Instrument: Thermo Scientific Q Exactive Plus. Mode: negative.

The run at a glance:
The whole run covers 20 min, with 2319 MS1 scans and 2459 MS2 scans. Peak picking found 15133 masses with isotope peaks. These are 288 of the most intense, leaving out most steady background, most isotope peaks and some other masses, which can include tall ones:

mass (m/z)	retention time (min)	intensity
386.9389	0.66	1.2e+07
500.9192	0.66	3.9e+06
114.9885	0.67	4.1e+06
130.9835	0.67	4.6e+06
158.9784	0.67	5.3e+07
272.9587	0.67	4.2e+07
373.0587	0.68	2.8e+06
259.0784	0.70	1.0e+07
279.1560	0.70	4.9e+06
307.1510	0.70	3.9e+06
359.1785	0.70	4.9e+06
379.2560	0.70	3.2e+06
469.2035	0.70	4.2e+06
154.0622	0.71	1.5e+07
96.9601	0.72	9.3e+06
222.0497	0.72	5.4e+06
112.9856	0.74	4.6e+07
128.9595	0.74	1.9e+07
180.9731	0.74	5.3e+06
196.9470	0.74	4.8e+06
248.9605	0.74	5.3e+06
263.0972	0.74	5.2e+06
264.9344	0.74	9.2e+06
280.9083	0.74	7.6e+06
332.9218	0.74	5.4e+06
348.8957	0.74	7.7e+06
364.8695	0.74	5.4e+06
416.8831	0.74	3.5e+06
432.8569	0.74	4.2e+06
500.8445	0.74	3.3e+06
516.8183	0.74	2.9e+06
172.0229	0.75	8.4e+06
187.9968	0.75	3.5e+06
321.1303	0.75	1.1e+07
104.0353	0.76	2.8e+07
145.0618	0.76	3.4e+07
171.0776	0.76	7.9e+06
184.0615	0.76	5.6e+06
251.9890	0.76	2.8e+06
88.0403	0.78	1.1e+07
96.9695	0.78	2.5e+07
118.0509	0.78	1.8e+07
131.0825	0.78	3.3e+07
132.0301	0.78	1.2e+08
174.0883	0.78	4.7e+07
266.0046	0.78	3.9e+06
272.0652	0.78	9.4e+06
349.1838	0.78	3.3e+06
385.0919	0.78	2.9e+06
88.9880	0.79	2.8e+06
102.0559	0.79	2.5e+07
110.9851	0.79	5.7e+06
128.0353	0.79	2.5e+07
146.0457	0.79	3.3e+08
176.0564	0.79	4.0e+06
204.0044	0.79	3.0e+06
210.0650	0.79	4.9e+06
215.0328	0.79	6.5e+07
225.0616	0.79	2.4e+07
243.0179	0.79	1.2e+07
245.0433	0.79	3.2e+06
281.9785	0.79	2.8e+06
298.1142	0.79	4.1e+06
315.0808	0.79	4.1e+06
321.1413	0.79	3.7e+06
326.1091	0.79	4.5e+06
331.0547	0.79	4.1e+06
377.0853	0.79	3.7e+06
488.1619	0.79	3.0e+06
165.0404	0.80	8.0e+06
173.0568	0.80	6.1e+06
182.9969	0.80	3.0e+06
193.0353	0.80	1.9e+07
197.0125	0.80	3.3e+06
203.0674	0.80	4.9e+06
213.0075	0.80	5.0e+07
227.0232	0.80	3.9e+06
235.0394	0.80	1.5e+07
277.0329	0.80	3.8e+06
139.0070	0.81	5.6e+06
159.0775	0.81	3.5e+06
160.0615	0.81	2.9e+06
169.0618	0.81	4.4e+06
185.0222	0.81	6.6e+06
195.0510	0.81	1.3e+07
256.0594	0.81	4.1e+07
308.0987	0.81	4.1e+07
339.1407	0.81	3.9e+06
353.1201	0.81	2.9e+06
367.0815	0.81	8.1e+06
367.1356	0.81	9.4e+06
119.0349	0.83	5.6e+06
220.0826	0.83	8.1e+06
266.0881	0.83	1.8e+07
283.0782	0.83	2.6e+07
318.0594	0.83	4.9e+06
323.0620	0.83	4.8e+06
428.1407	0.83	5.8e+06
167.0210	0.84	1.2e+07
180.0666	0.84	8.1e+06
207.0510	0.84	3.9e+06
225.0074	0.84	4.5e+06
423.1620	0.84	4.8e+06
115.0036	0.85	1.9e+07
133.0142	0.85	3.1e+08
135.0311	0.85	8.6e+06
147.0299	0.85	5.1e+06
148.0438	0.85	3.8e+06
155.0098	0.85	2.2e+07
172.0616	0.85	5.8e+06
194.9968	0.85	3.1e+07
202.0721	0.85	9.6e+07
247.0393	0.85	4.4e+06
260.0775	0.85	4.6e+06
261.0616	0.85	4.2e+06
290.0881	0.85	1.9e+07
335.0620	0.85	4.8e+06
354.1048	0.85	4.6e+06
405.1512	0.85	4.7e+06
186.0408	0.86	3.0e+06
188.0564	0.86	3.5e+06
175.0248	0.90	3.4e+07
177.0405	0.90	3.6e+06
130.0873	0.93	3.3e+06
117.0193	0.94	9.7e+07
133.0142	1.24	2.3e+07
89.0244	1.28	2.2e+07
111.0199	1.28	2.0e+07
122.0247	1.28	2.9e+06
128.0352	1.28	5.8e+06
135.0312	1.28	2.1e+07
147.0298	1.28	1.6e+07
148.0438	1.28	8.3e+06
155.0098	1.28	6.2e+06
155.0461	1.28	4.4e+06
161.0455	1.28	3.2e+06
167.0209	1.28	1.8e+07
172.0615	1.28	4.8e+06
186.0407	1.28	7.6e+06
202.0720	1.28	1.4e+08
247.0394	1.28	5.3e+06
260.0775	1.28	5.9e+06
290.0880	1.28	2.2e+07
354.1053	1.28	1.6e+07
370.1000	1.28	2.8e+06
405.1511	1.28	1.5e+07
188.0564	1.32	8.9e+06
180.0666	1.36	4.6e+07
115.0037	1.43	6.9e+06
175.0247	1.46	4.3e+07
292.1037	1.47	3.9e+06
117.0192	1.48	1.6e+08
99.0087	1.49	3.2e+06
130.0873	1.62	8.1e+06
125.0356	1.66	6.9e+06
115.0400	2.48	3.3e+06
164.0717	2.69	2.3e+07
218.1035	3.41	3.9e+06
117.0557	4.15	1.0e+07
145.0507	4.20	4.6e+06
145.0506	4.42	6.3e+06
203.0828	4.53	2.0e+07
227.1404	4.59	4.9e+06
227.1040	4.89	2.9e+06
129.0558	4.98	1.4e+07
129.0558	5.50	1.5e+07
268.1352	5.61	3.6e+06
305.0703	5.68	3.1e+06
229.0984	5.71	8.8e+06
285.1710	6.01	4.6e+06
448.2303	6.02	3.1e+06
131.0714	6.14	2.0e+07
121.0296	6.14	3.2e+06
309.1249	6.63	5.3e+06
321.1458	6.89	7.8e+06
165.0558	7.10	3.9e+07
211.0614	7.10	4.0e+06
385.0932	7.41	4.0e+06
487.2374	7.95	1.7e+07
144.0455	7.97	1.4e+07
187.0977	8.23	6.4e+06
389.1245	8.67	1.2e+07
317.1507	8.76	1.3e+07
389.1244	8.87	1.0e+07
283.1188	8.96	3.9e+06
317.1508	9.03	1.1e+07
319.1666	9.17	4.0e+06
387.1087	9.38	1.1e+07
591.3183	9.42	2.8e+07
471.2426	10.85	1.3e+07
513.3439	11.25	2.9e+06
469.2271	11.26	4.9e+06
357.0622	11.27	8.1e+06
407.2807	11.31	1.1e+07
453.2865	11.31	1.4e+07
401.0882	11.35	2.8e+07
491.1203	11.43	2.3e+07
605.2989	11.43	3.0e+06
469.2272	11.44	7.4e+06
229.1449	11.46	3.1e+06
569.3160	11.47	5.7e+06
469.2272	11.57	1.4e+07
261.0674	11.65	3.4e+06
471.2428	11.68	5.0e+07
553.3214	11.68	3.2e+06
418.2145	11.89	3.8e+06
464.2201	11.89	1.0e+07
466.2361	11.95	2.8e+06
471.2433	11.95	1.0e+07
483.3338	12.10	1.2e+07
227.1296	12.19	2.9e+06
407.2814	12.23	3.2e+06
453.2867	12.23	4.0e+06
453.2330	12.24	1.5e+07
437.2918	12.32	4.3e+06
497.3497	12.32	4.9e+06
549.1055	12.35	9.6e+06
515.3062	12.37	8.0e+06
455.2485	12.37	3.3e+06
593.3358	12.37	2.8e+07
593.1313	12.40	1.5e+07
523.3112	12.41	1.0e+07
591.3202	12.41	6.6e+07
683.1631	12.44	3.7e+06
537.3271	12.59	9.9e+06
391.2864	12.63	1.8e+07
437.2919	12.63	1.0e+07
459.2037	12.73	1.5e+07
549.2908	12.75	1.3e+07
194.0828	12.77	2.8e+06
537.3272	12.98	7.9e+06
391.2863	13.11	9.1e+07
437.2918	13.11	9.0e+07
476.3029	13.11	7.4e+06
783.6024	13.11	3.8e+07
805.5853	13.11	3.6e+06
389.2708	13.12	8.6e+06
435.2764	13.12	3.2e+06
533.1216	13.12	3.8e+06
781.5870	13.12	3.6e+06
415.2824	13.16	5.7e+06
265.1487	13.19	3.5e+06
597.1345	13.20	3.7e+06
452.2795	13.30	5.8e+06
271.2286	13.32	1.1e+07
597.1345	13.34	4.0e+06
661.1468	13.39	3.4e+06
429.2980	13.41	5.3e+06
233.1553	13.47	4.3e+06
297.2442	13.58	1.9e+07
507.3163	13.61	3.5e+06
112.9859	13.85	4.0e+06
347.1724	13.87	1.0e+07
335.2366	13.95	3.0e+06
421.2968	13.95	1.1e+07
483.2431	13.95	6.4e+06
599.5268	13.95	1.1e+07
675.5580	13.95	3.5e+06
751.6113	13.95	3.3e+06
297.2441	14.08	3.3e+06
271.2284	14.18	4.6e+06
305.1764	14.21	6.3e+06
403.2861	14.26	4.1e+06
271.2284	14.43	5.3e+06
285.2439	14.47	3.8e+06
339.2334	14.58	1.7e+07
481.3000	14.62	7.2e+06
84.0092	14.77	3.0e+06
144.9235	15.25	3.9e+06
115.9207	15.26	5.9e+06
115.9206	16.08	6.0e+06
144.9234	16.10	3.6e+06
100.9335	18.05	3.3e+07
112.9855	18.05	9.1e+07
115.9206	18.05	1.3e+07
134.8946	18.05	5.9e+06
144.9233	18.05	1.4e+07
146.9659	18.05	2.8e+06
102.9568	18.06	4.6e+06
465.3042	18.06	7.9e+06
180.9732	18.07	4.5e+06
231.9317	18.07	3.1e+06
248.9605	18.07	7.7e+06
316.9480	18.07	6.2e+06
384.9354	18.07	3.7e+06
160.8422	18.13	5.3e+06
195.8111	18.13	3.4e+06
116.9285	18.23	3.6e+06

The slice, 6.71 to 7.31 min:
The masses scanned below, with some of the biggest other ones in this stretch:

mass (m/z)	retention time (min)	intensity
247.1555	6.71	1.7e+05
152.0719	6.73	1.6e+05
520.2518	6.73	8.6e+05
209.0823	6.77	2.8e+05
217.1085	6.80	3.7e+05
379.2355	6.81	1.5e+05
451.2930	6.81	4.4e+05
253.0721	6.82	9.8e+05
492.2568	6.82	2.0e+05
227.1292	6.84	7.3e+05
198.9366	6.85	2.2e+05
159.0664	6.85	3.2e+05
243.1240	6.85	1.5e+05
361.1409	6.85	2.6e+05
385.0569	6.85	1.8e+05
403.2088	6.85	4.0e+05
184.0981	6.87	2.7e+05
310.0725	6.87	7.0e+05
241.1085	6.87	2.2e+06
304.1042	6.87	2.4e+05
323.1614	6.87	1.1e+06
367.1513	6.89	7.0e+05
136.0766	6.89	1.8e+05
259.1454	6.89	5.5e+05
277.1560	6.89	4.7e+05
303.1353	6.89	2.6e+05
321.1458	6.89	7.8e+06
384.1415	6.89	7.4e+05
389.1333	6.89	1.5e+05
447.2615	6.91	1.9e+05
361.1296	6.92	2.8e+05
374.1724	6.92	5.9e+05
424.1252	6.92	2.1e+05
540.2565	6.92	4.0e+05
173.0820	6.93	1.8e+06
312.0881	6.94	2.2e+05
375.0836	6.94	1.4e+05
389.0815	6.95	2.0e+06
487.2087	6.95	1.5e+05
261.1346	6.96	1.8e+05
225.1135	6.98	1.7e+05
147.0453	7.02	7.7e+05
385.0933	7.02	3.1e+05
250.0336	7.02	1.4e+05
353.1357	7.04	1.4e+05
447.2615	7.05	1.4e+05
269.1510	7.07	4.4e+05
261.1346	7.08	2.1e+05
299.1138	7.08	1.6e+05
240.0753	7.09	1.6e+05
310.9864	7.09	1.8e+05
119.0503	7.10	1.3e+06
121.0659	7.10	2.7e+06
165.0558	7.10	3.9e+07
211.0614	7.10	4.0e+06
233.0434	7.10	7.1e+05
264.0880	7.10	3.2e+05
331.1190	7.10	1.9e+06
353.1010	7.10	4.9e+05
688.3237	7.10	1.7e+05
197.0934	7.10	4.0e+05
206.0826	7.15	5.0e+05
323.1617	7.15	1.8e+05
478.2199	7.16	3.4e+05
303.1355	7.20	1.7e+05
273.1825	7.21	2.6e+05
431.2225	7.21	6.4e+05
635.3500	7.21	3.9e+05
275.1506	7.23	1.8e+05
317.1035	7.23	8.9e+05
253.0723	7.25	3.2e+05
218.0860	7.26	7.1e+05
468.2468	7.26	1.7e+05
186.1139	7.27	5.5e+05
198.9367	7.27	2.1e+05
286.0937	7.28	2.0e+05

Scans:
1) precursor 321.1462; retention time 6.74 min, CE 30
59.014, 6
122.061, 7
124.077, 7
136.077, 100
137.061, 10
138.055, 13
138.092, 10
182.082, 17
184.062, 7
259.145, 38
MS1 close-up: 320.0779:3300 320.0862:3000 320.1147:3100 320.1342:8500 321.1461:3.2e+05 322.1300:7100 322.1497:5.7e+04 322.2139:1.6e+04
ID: Likely formula C16H22N2O5 ([M-H]-, ion C16H21N2O5-). Estimated probability 0.86.
Peak formulas, by exact mass:
m/z 259.145 C15H19N2O2- loss of CH2O3
m/z 184.062 C8H10NO4- loss of C8H11NO
m/z 182.082 C9H12NO3- loss of C7H9NO2
m/z 138.092 C8H12NO- loss of C8H9NO4
m/z 138.055 C7H8NO2- loss of C9H13NO3
m/z 137.061 C8H9O2- loss of C8H12N2O3
m/z 136.077 C8H10NO- loss of C8H11NO4
m/z 124.077 C7H10NO- loss of C9H11NO4
m/z 122.061 C7H8NO- loss of C9H13NO4
m/z 59.014 C2H3O2-

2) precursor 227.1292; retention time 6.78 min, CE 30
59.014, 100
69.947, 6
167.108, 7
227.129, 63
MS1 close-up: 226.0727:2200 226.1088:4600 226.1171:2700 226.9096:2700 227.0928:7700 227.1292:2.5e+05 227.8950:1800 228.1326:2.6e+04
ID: Likely formula C12H20O4 ([M-H]-, ion C12H19O4-). Estimated probability 0.84.
Peak formulas, by exact mass:
m/z 227.129 precursor
m/z 167.108 C10H15O2- loss of C2H4O2
m/z 59.014 C2H3O2- loss of C10H16O2

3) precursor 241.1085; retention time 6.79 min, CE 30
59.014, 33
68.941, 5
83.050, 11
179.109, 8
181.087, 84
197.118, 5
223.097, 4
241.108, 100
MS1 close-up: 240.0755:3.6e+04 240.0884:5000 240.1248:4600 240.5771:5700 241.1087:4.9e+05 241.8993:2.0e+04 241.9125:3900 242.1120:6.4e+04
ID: Ion formula C12H17O5-; adduct and structure open. Estimated probability 1.00.
Peak formulas, by exact mass:
m/z 241.108 precursor
m/z 223.097 C12H15O4- loss of H2O
m/z 197.118 C11H17O3- loss of CO2
m/z 181.087 C10H13O3- loss of C2H4O2
m/z 83.050 C5H7O- loss of C7H10O4
m/z 59.014 C2H3O2- loss of C10H14O3

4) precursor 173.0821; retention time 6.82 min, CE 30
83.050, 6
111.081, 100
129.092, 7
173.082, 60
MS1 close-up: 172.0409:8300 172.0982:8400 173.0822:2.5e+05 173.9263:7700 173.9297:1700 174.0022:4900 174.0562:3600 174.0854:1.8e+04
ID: [M-H]-, C8H14O4, O=C(O)CCCCCCC(=O)O, Suberic acid [level 2]. Compound class: Lipids and lipid-like molecules / Fatty Acyls.
Peak formulas, by exact mass:
m/z 173.082 precursor
m/z 129.092 C7H13O2- loss of CO2
m/z 111.081 C7H11O- loss of CH2O3
m/z 83.050 C5H7O- loss of C3H6O3

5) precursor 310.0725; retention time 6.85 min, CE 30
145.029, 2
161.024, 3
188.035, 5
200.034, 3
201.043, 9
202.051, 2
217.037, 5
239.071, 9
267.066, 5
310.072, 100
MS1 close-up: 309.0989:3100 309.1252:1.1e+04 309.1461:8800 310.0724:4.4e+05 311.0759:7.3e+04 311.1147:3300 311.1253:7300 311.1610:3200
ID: Likely formula C17H13NO5 ([M-H]-, ion C17H12NO5-). Estimated probability 0.99.
Peak formulas, by exact mass:
m/z 310.072 precursor
m/z 267.066 C16H11O4- loss of HNCO
m/z 239.071 C15H11O3- loss of C2HNO2
m/z 217.037 C11H7NO4-•
m/z 202.051 C11H8NO3- loss of C6H4O2
m/z 201.043 C11H7NO3-•
m/z 200.034 C11H6NO3- loss of C6H6O2
m/z 188.035 C10H6NO3- loss of C7H6O2
m/z 161.024 C9H5O3- loss of C8H7NO2
m/z 145.029 C9H5O2- loss of C8H7NO3
Structure candidates for C17H13NO5 [M-H]-, most likely first:
O=C1NC(=O)C(c2ccc(O)cc2)=C1Cc1ccc(O)c(O)c1 (in silico) (0.19)
O=C1NC(=O)C(c2ccc(O)c(O)c2)=C1Cc1ccc(O)cc1 (in silico) (0.05)
something else (0.76)

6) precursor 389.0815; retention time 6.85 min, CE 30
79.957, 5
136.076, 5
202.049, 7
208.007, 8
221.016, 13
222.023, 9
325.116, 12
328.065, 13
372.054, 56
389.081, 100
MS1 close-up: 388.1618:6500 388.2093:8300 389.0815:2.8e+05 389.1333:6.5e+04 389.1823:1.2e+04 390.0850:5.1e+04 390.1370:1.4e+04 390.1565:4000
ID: Neutral losses: NH3 to 372.054. Formula candidates: C18H17N2O6S-, score 0.89; C15H18FN2O7S-, score 0.08. The first would be C18H18N2O6S as [M-H]-. If C18H17N2O6S-: assigned ions: 372.054 C18H14NO6S-, 328.065 C17H14NO4S-, 222.023 C10H8NO3S-, 208.007 C9H6NO3S-, 136.076 C8H10NO-. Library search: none.

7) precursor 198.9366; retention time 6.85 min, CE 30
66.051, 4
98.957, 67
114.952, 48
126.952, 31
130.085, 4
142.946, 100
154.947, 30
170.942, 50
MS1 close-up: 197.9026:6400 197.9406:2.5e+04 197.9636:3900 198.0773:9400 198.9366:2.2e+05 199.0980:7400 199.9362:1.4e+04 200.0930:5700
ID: Reads as inorganic or metal-containing ion. Estimated probability 0.80.

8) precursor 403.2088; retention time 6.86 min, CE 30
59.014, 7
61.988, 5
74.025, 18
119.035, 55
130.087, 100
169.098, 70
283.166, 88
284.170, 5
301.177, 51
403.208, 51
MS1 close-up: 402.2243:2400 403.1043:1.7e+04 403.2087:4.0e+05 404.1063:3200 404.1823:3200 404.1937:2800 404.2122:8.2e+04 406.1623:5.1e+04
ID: Likely formula C18H32N2O8 ([M-H]-, ion C18H31N2O8-). Estimated probability 0.96. Likely class: Carboxylic acids and derivatives.
Peak formulas, by exact mass:
m/z 403.208 precursor
m/z 301.177 C14H25N2O5- loss of C4H6O3
m/z 283.166 C14H23N2O4- loss of C4H8O4
m/z 169.098 C8H13N2O2-
m/z 130.087 C6H12NO2-
m/z 119.035 C4H7O4-
m/z 74.025 C2H4NO2-
m/z 59.014 C2H3O2-

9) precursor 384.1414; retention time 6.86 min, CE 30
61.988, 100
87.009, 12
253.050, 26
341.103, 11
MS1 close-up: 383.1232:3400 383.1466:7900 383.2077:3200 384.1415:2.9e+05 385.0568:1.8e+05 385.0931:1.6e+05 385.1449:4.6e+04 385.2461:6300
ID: Elutes with scan 1, and the two masses fit one molecule, C16H22N2O5, as [M-H]- there and [M+NO3]- here. So this ion is probably C16H22N3O8-.
Peak formulas, by exact mass:
m/z 253.050 C15H9O4-
m/z 87.009 C3H3O3-

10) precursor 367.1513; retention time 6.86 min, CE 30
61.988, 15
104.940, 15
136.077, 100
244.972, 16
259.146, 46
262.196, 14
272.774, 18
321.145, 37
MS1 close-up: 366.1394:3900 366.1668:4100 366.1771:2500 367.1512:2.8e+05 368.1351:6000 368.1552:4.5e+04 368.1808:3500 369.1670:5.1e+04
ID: Appears at about the same time as scan 1, and together they fit one molecule, C16H22N2O5, as [M-H]- there and [M+HCOO]- here. That would make the ion C17H23N2O7-.
Peak formulas, by exact mass:
m/z 321.145 C16H21N2O5- loss of CH2O2
m/z 259.146 C15H19N2O2- loss of C2H4O5
m/z 136.077 C8H10NO-

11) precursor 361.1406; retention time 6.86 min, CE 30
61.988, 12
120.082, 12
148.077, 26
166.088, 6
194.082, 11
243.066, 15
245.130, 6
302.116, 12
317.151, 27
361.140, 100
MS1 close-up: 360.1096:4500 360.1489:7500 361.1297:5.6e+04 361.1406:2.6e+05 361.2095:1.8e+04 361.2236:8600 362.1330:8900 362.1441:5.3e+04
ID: Ion formula C18H21N2O6-; adduct and structure open. Estimated probability 0.93.
Peak formulas, by exact mass:
m/z 361.140 precursor
m/z 317.151 C17H21N2O4- loss of CO2
m/z 302.116 C17H18O5-•
m/z 245.130 C14H17N2O2- loss of C4H4O4
m/z 243.066 C14H11O4- loss of C4H10N2O2
m/z 194.082 C10H12NO3- loss of C8H9NO3
m/z 166.088 C9H12NO2- loss of C9H9NO4
m/z 148.077 C9H10NO-
m/z 120.082 C8H10N-

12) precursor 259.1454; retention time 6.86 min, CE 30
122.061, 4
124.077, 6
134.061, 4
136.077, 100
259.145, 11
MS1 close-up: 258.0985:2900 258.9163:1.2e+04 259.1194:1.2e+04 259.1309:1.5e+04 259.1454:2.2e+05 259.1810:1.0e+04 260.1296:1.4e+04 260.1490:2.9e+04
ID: Appears at about the same time as scan 1, whose fragments include this mass, so it may be a piece broken off in the ion source. Without that clue: Ion formula C15H19N2O2-; adduct and structure open. Estimated probability 0.98.
Peak formulas, by exact mass:
m/z 259.145 precursor
m/z 136.077 C8H10NO- loss of C7H9NO
m/z 134.061 C8H8NO- loss of C7H11NO
m/z 124.077 C7H10NO- loss of C8H9NO
m/z 122.061 C7H8NO- loss of C8H11NO

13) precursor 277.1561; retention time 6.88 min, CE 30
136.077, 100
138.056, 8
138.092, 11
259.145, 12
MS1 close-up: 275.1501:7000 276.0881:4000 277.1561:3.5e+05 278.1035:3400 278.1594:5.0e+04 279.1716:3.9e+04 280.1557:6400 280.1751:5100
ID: Best ion formula, uncertain: C15H21N2O3-. Estimated probability 0.76.
Peak formulas, by exact mass:
m/z 259.145 C15H19N2O2- loss of H2O
m/z 138.092 C8H12NO- loss of C7H9NO2
m/z 138.056 C7H8NO2- loss of C8H13NO
m/z 136.077 C8H10NO- loss of C7H11NO2

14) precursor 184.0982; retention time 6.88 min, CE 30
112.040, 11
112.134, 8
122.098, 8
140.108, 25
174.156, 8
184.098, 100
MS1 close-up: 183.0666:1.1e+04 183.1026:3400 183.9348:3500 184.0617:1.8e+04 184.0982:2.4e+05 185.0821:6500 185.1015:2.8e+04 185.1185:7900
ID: Likely formula C9H15NO3 ([M-H]-, ion C9H14NO3-). Estimated probability 0.86.
Peak formulas, by exact mass:
m/z 184.098 precursor
m/z 140.108 C8H14NO- loss of CO2
m/z 122.098 C8H12N- loss of CH2O3
m/z 112.040 C5H6NO2- loss of C4H8O
Structure candidates for C9H15NO3 [M-H]-, most likely first:
3-(4-hydroxyazepan-1-yl)prop-2-enoic acid, O=C(O)C=CN1CCCC(O)CC1 (0.08)
2-Hepteneoylglycine, CCCCC=CC(=O)C(N)C(=O)O (0.04)
something else (0.88)

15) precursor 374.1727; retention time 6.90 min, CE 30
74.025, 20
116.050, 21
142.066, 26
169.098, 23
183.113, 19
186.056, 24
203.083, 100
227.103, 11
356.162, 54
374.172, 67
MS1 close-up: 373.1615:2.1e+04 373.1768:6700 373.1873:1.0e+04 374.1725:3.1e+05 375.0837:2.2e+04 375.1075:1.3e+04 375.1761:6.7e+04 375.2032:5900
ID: Likely formula C19H25N3O5 ([M-H]-, ion C19H24N3O5-). Estimated probability 1.00. Likely class: Carboxylic acids and derivatives.
Peak formulas, by exact mass:
m/z 374.172 precursor
m/z 356.162 C19H22N3O4- loss of H2O
m/z 227.103 C10H15N2O4- loss of C9H9NO
m/z 203.083 C11H11N2O2- loss of C8H13NO3
m/z 186.056 C11H8NO2- loss of C8H16N2O3
m/z 183.113 C9H15N2O2- loss of C10H9NO3
m/z 169.098 C8H13N2O2-
m/z 142.066 C10H8N-
m/z 116.050 C8H6N-
m/z 74.025 C2H4NO2-

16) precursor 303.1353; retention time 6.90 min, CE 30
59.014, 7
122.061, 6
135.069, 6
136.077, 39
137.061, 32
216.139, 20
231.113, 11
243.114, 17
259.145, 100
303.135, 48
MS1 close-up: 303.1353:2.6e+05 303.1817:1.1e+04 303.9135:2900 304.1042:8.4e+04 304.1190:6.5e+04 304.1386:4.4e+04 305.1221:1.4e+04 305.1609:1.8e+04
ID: Ion formula C16H19N2O4-; adduct and structure open. Estimated probability 0.99.
Peak formulas, by exact mass:
m/z 303.135 precursor
m/z 259.145 C15H19N2O2- loss of CO2
m/z 243.114 C14H15N2O2- loss of C2H4O2
m/z 231.113 C13H15N2O2- loss of C3H4O2
m/z 216.139 C14H18NO- loss of C2HNO3
m/z 137.061 C8H9O2- loss of C8H10N2O2
m/z 136.077 C8H10NO- loss of C8H9NO3
m/z 122.061 C7H8NO- loss of C9H11NO3
m/z 59.014 C2H3O2-

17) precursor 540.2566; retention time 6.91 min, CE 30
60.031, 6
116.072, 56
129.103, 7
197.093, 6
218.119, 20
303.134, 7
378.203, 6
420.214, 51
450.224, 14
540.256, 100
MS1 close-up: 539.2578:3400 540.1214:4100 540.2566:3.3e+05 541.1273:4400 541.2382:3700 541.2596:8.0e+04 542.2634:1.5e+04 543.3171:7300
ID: Neutral losses: C6H10O5 to 378.203. Formula candidates: C25H38N3O10-, score 0.60. The first would be C25H39N3O10 as [M-H]-. If C25H38N3O10-: fragments: 450.224 C22H32N3O7-, 420.214 C21H30N3O6-, 378.203 C19H28N3O5-, 303.134 C16H19N2O4-, 218.119 C13H16NO2-, 197.093 C9H13N2O3-, 129.103 C6H13N2O-, 116.072 C5H10NO2-. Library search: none.

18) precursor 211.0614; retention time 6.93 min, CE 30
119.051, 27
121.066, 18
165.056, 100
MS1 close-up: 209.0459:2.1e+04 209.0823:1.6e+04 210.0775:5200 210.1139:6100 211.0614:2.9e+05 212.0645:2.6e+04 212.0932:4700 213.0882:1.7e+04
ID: Ion formula C10H11O5-; adduct and structure open. Estimated probability 1.00. Likely class: Phenylpropanoic acids.
Peak formulas, by exact mass:
m/z 165.056 C9H9O3- loss of CH2O2
m/z 121.066 C8H9O- loss of C2H2O4
m/z 119.051 C8H7O- loss of C2H4O4

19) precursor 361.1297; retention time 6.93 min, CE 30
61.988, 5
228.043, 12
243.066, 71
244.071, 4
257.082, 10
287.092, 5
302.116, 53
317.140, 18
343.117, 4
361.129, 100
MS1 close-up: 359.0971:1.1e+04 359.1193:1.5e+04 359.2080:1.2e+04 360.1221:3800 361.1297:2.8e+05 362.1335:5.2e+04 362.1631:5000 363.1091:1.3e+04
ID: Best ion formula, uncertain: C19H21O7-. Estimated probability 0.82.
Peak formulas, by exact mass:
m/z 361.129 precursor
m/z 343.117 C19H19O6- loss of H2O
m/z 317.140 C18H21O5- loss of CO2
m/z 302.116 C17H18O5-•
m/z 287.092 C16H15O5- loss of C3H6O2
m/z 257.082 C15H13O4- loss of C4H8O3
m/z 243.066 C14H11O4- loss of C5H10O3
m/z 228.043 C13H8O4-•

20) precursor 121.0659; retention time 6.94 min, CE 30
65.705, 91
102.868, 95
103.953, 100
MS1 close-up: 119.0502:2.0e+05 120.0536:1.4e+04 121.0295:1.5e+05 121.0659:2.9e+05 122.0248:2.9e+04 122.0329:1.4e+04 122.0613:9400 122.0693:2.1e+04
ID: Comes out with scan 18, whose fragments include this mass, so it may be a piece broken off in the ion source. From this scan alone: Ion formula C8H9O-; adduct and structure open. A better scan would help confirm this. Some main peaks are unassigned, so the spectrum may be mixed.

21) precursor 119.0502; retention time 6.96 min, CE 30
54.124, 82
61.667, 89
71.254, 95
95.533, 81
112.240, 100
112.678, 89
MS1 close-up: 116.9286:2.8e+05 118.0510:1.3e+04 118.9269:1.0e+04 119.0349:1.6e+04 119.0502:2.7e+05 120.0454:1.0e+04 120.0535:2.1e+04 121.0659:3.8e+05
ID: Elutes with scan 18, whose fragments include this mass, so it may be a piece broken off in the ion source. Going by this scan only: Best ion formula, uncertain: C8H7O-. A better scan would help confirm this. Some main peaks are unassigned, so the spectrum may be mixed.

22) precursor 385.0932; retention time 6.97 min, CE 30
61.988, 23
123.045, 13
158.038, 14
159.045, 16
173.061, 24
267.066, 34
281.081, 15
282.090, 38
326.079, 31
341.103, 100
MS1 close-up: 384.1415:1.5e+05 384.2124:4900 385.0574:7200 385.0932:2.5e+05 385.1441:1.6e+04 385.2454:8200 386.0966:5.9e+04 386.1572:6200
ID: Ion formula C20H17O8-; adduct and structure open. Estimated probability 0.99.
Peak formulas, by exact mass:
m/z 341.103 C19H17O6- loss of CO2
m/z 326.079 C18H14O6-•
m/z 282.090 C17H14O4-•
m/z 281.081 C17H13O4- loss of C3H4O4
m/z 267.066 C16H11O4- loss of C4H6O4
m/z 173.061 C11H9O2-
m/z 159.045 C10H7O2-
m/z 158.038 C10H6O2-•
m/z 123.045 C7H7O2-

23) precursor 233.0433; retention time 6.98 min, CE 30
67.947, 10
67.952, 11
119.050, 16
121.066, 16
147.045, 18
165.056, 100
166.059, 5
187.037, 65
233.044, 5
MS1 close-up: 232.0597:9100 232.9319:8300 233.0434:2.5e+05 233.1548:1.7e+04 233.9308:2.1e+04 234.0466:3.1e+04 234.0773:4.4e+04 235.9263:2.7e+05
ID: Comes out with scan 18, and the two masses fit one molecule, C9H10O3, as [M+HCOO]- there and [M-H+HCOONa]- here. That would make the ion C10H10NaO5-.
Peak formulas, by exact mass:
m/z 233.044 precursor
m/z 187.037 C9H8NaO3- loss of CH2O2
m/z 165.056 C9H9O3- loss of CHNaO2
m/z 147.045 C9H7O2- loss of CH3NaO3
m/z 121.066 C8H9O- loss of C2HNaO4
m/z 119.050 C8H7O- loss of C2H3NaO4

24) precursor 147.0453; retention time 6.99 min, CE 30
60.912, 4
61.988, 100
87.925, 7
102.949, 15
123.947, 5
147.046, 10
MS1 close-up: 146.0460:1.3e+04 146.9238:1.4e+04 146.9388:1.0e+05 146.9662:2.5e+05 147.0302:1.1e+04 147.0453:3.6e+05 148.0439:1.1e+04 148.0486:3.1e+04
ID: Best ion formula, uncertain: C9H7O2-. Some main peaks are unassigned, so the spectrum may be mixed. The spectrum may be mixed.

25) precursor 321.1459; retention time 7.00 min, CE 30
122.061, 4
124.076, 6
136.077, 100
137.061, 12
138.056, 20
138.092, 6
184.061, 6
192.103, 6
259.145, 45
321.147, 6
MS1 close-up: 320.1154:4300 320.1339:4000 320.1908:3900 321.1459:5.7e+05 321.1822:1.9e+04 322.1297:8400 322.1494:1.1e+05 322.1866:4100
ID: Likely formula C16H22N2O5 ([M-H]-, ion C16H21N2O5-). Estimated probability 0.86.
Peak formulas, by exact mass:
m/z 321.147 precursor
m/z 259.145 C15H19N2O2- loss of CH2O3
m/z 192.103 C11H14NO2- loss of C5H7NO3
m/z 184.061 C8H10NO4- loss of C8H11NO
m/z 138.092 C8H12NO- loss of C8H9NO4
m/z 138.056 C7H8NO2- loss of C9H13NO3
m/z 137.061 C8H9O2- loss of C8H12N2O3
m/z 136.077 C8H10NO- loss of C8H11NO4
m/z 124.076 C7H10NO- loss of C9H11NO4
m/z 122.061 C7H8NO- loss of C9H13NO4

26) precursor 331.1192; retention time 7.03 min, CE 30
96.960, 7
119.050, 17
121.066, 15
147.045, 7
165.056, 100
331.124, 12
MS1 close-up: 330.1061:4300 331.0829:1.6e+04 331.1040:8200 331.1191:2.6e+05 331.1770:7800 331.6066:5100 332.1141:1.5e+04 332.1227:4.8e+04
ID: Comes out with scan 18, and the two masses fit one molecule, C9H10O3, as [M+HCOO]- there and [2M-H]- here. The ion is then C18H19O6-.
Peak formulas, by exact mass:
m/z 165.056 C9H9O3- loss of C9H10O3
m/z 147.045 C9H7O2- loss of C9H12O4
m/z 121.066 C8H9O-
m/z 119.050 C8H7O-

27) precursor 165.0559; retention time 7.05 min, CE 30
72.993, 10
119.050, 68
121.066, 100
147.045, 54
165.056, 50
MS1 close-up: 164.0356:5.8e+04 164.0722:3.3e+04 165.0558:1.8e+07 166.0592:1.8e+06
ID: Elutes with scan 18, and together they fit one molecule, C9H10O3, as [M+HCOO]- there and [M-H]- here. So this ion is probably C9H9O3-.
Peak formulas, by exact mass:
m/z 165.056 precursor
m/z 147.045 C9H7O2- loss of H2O
m/z 121.066 C8H9O- loss of CO2
m/z 119.050 C8H7O- loss of CH2O2
m/z 72.993 C2HO3- loss of C7H8

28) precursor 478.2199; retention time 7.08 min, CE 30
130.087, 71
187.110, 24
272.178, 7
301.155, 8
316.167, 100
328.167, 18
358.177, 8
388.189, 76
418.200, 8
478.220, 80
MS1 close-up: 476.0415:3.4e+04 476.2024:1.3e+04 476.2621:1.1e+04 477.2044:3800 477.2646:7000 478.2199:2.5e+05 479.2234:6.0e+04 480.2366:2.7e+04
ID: Likely formula C23H33N3O8 ([M-H]-, ion C23H32N3O8-). Estimated probability 0.97. Likely class: Carboxylic acids and derivatives.
Peak formulas, by exact mass:
m/z 478.220 precursor
m/z 358.177 C19H24N3O4- loss of C4H8O4
m/z 328.167 C18H22N3O3- loss of C5H10O5
m/z 316.167 C17H22N3O3- loss of C6H10O5
m/z 301.155 C17H21N2O3- loss of C6H11NO5
m/z 187.110 C8H15N2O3-
m/z 130.087 C6H12NO2-

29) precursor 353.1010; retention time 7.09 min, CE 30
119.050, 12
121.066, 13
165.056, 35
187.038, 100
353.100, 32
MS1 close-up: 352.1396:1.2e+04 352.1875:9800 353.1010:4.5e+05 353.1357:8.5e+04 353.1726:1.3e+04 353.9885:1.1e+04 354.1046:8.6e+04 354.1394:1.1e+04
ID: Comes out with scan 18, and together they fit one molecule, C9H10O3, as [M+HCOO]- there and [2M+Na-2H]- here. So this ion is probably C18H18NaO6-.
Peak formulas, by exact mass:
m/z 353.100 precursor
m/z 187.038 C9H8NaO3- loss of C9H10O3
m/z 165.056 C9H9O3- loss of C9H9NaO3
m/z 121.066 C8H9O-
m/z 119.050 C8H7O-

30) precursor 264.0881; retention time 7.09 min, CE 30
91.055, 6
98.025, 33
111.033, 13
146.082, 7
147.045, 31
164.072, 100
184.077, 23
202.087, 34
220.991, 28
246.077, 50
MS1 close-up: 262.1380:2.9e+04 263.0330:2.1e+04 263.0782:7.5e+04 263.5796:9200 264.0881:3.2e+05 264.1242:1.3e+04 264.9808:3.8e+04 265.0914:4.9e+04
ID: Tentatively N-succinyl-phenylalanine, O=C(O)CCC(=O)NC(Cc1ccccc1)C(=O)O (C13H15NO5, [M-H]-). Estimated probability 0.67. Likely class: Carboxylic acids and derivatives.
Peak formulas, by exact mass:
m/z 246.077 C13H12NO4- loss of H2O
m/z 202.087 C12H12NO2- loss of CH2O3
m/z 184.077 C12H10NO- loss of CH4O4
m/z 164.072 C9H10NO2- loss of C4H4O3
m/z 147.045 C9H7O2- loss of C4H7NO3
m/z 111.033 C5H5NO2-•
m/z 98.025 C4H4NO2- loss of C9H10O3
m/z 91.055 C7H7- loss of C6H7NO5
Structure candidates for C13H15NO5 [M-H]-, most likely first:
N-succinyl-phenylalanine, O=C(O)CCC(=O)NC(Cc1ccccc1)C(=O)O (0.67)
something else (0.33)

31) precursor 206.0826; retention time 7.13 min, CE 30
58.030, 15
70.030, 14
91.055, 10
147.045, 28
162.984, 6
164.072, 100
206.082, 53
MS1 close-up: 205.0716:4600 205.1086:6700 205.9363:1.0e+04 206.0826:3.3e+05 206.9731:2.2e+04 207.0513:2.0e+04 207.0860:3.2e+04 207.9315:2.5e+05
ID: Putatively N-acetylphenylalanine (C11H13NO3, [M-H]-): C(=O)(O)C(Cc1ccccc1)NC(C)=O. (Organic acids and derivatives / Carboxylic acids and derivatives).
Peak formulas, by exact mass:
m/z 206.082 precursor
m/z 164.072 C9H10NO2- loss of C2H2O
m/z 147.045 C9H7O2- from *C(Cc1ccccc1)C(=O)O
m/z 91.055 C7H7- from *Cc1ccccc1
m/z 70.030 C3H4NO- loss of C8H8O2
m/z 58.030 C2H4NO- loss of C9H8O2

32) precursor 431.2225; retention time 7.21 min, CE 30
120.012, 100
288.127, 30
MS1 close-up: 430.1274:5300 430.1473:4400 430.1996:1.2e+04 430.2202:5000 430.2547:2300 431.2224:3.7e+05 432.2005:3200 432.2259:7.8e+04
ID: Formula candidates: C20H35N2O6S-, score 0.84. The first would be C20H36N2O6S as [M-H]-. If C20H35N2O6S-: fragment formulas: 288.127 C13H22NO4S-, 120.012 C3H6NO2S-. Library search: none.

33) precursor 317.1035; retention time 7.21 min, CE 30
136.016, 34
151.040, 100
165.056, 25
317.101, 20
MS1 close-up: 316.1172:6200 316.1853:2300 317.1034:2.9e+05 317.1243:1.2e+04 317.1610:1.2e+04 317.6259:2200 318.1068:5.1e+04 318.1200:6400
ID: Best ion formula, uncertain: C17H17O6-. Estimated probability 0.88.
Peak formulas, by exact mass:
m/z 317.101 precursor
m/z 165.056 C9H9O3- loss of C8H8O3
m/z 151.040 C8H7O3- loss of C9H10O3
m/z 136.016 C7H4O3-•

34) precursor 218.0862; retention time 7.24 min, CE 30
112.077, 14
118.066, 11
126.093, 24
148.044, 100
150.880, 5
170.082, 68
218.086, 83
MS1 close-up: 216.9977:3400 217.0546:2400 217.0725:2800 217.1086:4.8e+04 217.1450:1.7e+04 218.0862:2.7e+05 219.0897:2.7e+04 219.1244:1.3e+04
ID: Tentatively Met-C4:0, CCCC(=O)NC(CCSC)C(=O)O (C9H17NO3S, [M-H]-). Estimated probability 0.68. Likely class: Carboxylic acids and derivatives.
Peak formulas, by exact mass:
m/z 218.086 precursor
m/z 170.082 C8H12NO3- loss of CH4S
m/z 148.044 C5H10NO2S- loss of C4H6O
m/z 126.093 C7H12NO- loss of C2H4O2S
m/z 118.066 C8H8N-
m/z 112.077 C6H10NO- loss of C3H6O2S
Structure candidates for C9H17NO3S [M-H]-, most likely first:
Met-C4:0, CCCC(=O)NC(CCSC)C(=O)O (0.68)
something else (0.32)

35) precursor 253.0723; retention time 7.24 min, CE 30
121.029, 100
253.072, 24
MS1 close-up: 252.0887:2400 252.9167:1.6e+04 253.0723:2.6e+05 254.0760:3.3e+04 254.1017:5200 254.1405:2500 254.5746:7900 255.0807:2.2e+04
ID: Best ion formula, uncertain: C12H13O6-. Estimated probability 0.67.
Peak formulas, by exact mass:
m/z 253.072 precursor
m/z 121.029 C7H5O2- loss of C5H8O4
Structure candidates for C12H14O6 [M-H]-, most likely first:
4-[2-(2-hydroxyethoxy)ethoxycarbonyl]benzoic acid, O=C(O)c1ccc(C(=O)OCCOCCO)cc1 (0.18)
4-(2,4-dihydroxybutoxycarbonyl)benzoic acid, O=C(O)c1ccc(C(=O)OCC(O)CCO)cc1 (0.03)
something else (0.79)

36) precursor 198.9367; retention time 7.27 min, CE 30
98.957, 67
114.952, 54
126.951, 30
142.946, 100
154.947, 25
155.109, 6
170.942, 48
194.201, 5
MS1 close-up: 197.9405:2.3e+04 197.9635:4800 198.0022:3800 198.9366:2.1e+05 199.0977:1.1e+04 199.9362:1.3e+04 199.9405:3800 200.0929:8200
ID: Reads as inorganic or metal-containing ion. Estimated probability 0.80.

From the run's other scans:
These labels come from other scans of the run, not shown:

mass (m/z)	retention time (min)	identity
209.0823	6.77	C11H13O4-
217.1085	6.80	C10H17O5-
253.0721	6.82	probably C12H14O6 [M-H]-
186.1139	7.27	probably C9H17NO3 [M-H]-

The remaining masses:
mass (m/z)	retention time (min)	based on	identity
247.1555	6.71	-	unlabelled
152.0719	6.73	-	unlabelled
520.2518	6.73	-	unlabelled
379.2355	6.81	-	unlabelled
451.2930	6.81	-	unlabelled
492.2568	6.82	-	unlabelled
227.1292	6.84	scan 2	probably C12H20O4 [M-H]-
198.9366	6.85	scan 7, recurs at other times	probably an inorganic or metal-containing ion (perhaps background, or a peak's tail)
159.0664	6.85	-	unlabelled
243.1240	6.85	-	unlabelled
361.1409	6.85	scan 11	C18H21N2O6-
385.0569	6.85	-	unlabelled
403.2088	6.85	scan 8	probably C18H32N2O8 [M-H]-
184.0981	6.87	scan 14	probably C9H15NO3 [M-H]-
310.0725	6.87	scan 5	probably C17H13NO5 [M-H]-
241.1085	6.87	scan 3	C12H17O5-
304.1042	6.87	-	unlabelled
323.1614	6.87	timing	probably [M+HCOO]- of the molecule that gives 277.1560 (tentatively C15H22N2O3)
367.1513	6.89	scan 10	probably C17H23N2O7-, which with 321.1458, 384.1415, 389.1333, 136.0766 and 259.1454 fits [M+HCOO]- of C16H22N2O5
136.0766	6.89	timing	probably an in-source fragment of the molecule that gives 367.1513 (C16H22N2O5)
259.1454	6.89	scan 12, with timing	C15H19N2O2-, probably an in-source fragment of the molecule that gives 367.1513 (C16H22N2O5)
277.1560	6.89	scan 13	tentatively C15H21N2O3-, which with 323.1614 fits [M-H]- of C15H22N2O3
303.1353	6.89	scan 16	C16H19N2O4-
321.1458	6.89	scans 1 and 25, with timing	probably [M-H]- of the molecule that gives 367.1513 (C16H22N2O5)
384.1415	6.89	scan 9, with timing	probably [M+NO3]- of the molecule that gives 367.1513 (C16H22N2O5)
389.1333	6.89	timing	probably [M-H+HCOONa]- of the molecule that gives 367.1513 (C16H22N2O5)
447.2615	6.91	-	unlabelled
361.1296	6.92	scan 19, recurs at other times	tentatively C19H21O7- (perhaps background, or a peak's tail)
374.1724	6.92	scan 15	probably C19H25N3O5 [M-H]-
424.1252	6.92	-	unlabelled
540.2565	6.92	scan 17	unlabelled
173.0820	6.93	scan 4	putatively Suberic acid, C8H14O4 [M-H]-
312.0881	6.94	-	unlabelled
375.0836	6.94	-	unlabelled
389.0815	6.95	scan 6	unlabelled
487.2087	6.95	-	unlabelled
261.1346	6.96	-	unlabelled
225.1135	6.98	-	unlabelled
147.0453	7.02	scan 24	tentatively C9H7O2- (the spectrum may be mixed)
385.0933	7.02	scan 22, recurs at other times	C20H17O8- (perhaps background, or a peak's tail)
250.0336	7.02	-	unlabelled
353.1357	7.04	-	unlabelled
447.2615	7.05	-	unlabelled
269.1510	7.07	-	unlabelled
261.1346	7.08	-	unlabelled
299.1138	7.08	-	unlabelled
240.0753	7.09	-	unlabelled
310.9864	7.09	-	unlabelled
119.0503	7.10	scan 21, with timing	C8H7O-, probably an in-source fragment of the molecule that gives 211.0614 (C9H10O3)
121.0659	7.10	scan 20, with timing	C8H9O-, probably an in-source fragment of the molecule that gives 211.0614 (C9H10O3)
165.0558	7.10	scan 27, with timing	probably [M-H]- of the molecule that gives 211.0614 (C9H10O3)
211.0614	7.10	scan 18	C10H11O5-, which with 165.0558, 233.0434, 331.1190, 353.1010, 119.0503 and 121.0659 fits [M+HCOO]- of C9H10O3
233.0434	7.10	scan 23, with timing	probably [M-H+HCOONa]- of the molecule that gives 211.0614 (C9H10O3)
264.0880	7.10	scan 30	tentatively N-succinyl-phenylalanine, C13H15NO5 [M-H]-
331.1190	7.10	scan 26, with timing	probably [2M-H]- of the molecule that gives 211.0614 (C9H10O3)
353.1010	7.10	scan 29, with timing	probably [2M+Na-2H]- of the molecule that gives 211.0614 (C9H10O3)
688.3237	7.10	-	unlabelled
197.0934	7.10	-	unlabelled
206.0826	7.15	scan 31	putatively N-acetylphenylalanine, C11H13NO3 [M-H]-
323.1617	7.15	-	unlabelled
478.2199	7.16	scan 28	probably C23H33N3O8 [M-H]-
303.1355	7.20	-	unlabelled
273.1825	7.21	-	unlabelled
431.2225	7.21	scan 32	unlabelled
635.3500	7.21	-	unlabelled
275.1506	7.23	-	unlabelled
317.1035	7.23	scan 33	tentatively C17H17O6-
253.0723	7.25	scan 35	tentatively C12H13O6-
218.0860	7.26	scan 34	tentatively Met-C4:0, C9H17NO3S [M-H]-
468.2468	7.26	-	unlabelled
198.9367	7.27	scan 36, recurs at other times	probably an inorganic or metal-containing ion (perhaps background, or a peak's tail)
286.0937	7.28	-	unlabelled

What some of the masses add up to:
- At 6.89 min, 6 masses probably come from one molecule, C16H22N2O5: 367.1513 [M+HCOO]-, 321.1458 [M-H]-, 384.1415 [M+NO3]-, 389.1333 [M-H+HCOONa]-, 136.0766 fragment and 259.1454 fragment.
- At 6.89 min, 2 masses probably come from one molecule, C15H22N2O3: 277.1560 [M-H]- and 323.1614 [M+HCOO]-.
- At 7.10 min, 7 masses probably come from one molecule, C9H10O3: 211.0614 [M+HCOO]-, 165.0558 [M-H]-, 233.0434 [M-H+HCOONa]-, 331.1190 [2M-H]-, 353.1010 [2M+Na-2H]-, 119.0503 fragment and 121.0659 fragment.